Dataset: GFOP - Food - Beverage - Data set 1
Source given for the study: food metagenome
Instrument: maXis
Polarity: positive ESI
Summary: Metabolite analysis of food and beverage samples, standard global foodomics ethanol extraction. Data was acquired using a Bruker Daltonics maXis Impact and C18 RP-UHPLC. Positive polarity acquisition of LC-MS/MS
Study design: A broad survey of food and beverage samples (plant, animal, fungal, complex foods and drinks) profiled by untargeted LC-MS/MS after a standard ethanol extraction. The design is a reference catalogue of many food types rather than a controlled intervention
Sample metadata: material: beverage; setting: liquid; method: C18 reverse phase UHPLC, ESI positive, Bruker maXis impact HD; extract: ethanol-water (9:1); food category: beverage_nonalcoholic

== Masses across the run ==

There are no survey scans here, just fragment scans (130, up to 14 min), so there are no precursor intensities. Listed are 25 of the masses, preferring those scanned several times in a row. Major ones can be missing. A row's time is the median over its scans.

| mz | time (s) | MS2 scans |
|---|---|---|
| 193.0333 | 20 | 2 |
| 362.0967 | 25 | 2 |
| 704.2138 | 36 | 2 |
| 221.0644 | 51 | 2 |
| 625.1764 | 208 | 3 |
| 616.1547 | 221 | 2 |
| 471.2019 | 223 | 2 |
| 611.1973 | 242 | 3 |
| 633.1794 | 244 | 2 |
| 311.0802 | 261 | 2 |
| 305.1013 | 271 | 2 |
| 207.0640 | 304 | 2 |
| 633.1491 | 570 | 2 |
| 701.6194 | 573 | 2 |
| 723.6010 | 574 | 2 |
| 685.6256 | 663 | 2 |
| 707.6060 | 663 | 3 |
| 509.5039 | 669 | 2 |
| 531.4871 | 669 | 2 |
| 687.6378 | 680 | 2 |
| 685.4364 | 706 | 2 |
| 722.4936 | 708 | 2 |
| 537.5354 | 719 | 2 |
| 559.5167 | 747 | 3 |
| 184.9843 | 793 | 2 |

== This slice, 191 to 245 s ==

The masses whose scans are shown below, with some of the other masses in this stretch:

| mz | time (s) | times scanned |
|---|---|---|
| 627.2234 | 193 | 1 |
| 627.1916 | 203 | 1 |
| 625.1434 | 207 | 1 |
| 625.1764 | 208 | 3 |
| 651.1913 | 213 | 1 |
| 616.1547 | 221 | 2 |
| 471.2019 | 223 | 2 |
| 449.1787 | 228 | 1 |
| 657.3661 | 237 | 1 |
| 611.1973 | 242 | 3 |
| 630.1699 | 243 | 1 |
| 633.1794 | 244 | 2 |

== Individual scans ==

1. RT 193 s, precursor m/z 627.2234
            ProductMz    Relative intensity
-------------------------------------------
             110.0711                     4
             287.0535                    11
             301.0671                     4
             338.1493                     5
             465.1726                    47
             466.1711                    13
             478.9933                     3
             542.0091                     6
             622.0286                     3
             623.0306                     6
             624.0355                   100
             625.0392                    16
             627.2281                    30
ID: Composition C27H40NaO15+; not identified further. Another ion of the same compound would help confirm this. Much of the strong signal is not assigned to this ion.

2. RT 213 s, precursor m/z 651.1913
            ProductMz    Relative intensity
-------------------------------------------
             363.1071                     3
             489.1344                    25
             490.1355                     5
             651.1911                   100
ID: Tentative composition C28H36NaO16+. Another ion of the same compound would help confirm this. Confidence 0.86.
Assigned peaks: 363.1071 = C18H19O8+ | 489.1344 = C22H26NaO11+ loss of C6H10O5 | 651.1911 = precursor

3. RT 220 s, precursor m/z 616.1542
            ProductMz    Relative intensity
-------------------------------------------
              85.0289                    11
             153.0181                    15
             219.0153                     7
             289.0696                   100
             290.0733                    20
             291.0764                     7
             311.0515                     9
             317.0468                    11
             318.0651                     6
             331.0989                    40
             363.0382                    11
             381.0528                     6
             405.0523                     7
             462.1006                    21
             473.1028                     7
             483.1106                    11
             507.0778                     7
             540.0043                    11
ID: Fragments with one fitting formula: 85.0289 C4H5O2+. Candidate ion formulas, none certain: C25H30NO17+, score 0.14.

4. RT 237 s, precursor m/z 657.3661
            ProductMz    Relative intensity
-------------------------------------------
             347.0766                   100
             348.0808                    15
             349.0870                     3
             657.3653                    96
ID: Composition C28H58NaO15+; not identified further. Another ion of the same compound would help confirm this.

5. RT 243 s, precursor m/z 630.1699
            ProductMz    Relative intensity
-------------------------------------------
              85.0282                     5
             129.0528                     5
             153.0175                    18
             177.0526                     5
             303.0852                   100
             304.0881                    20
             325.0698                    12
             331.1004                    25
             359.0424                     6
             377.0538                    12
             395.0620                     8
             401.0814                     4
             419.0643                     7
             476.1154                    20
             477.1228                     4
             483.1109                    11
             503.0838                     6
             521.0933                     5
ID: Candidate ion formulas, none certain: C26H32NO17+, score 0.17.

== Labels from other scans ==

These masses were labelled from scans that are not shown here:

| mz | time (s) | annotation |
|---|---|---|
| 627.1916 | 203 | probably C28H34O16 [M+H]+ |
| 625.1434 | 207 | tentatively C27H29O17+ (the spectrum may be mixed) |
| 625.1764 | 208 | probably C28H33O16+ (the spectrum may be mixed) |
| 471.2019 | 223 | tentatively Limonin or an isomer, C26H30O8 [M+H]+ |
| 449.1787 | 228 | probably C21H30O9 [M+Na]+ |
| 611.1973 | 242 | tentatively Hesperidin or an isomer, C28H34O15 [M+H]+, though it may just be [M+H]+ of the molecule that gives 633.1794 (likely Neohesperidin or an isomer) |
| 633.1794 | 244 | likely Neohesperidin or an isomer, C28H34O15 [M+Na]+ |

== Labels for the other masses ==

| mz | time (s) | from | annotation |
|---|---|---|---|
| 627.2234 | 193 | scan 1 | probably C27H40NaO15+ (the spectrum may be mixed) |
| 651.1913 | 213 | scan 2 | tentatively C28H36NaO16+ |
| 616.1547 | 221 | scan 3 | unassigned |
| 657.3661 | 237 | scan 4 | probably C28H58NaO15+ |
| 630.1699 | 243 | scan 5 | unassigned |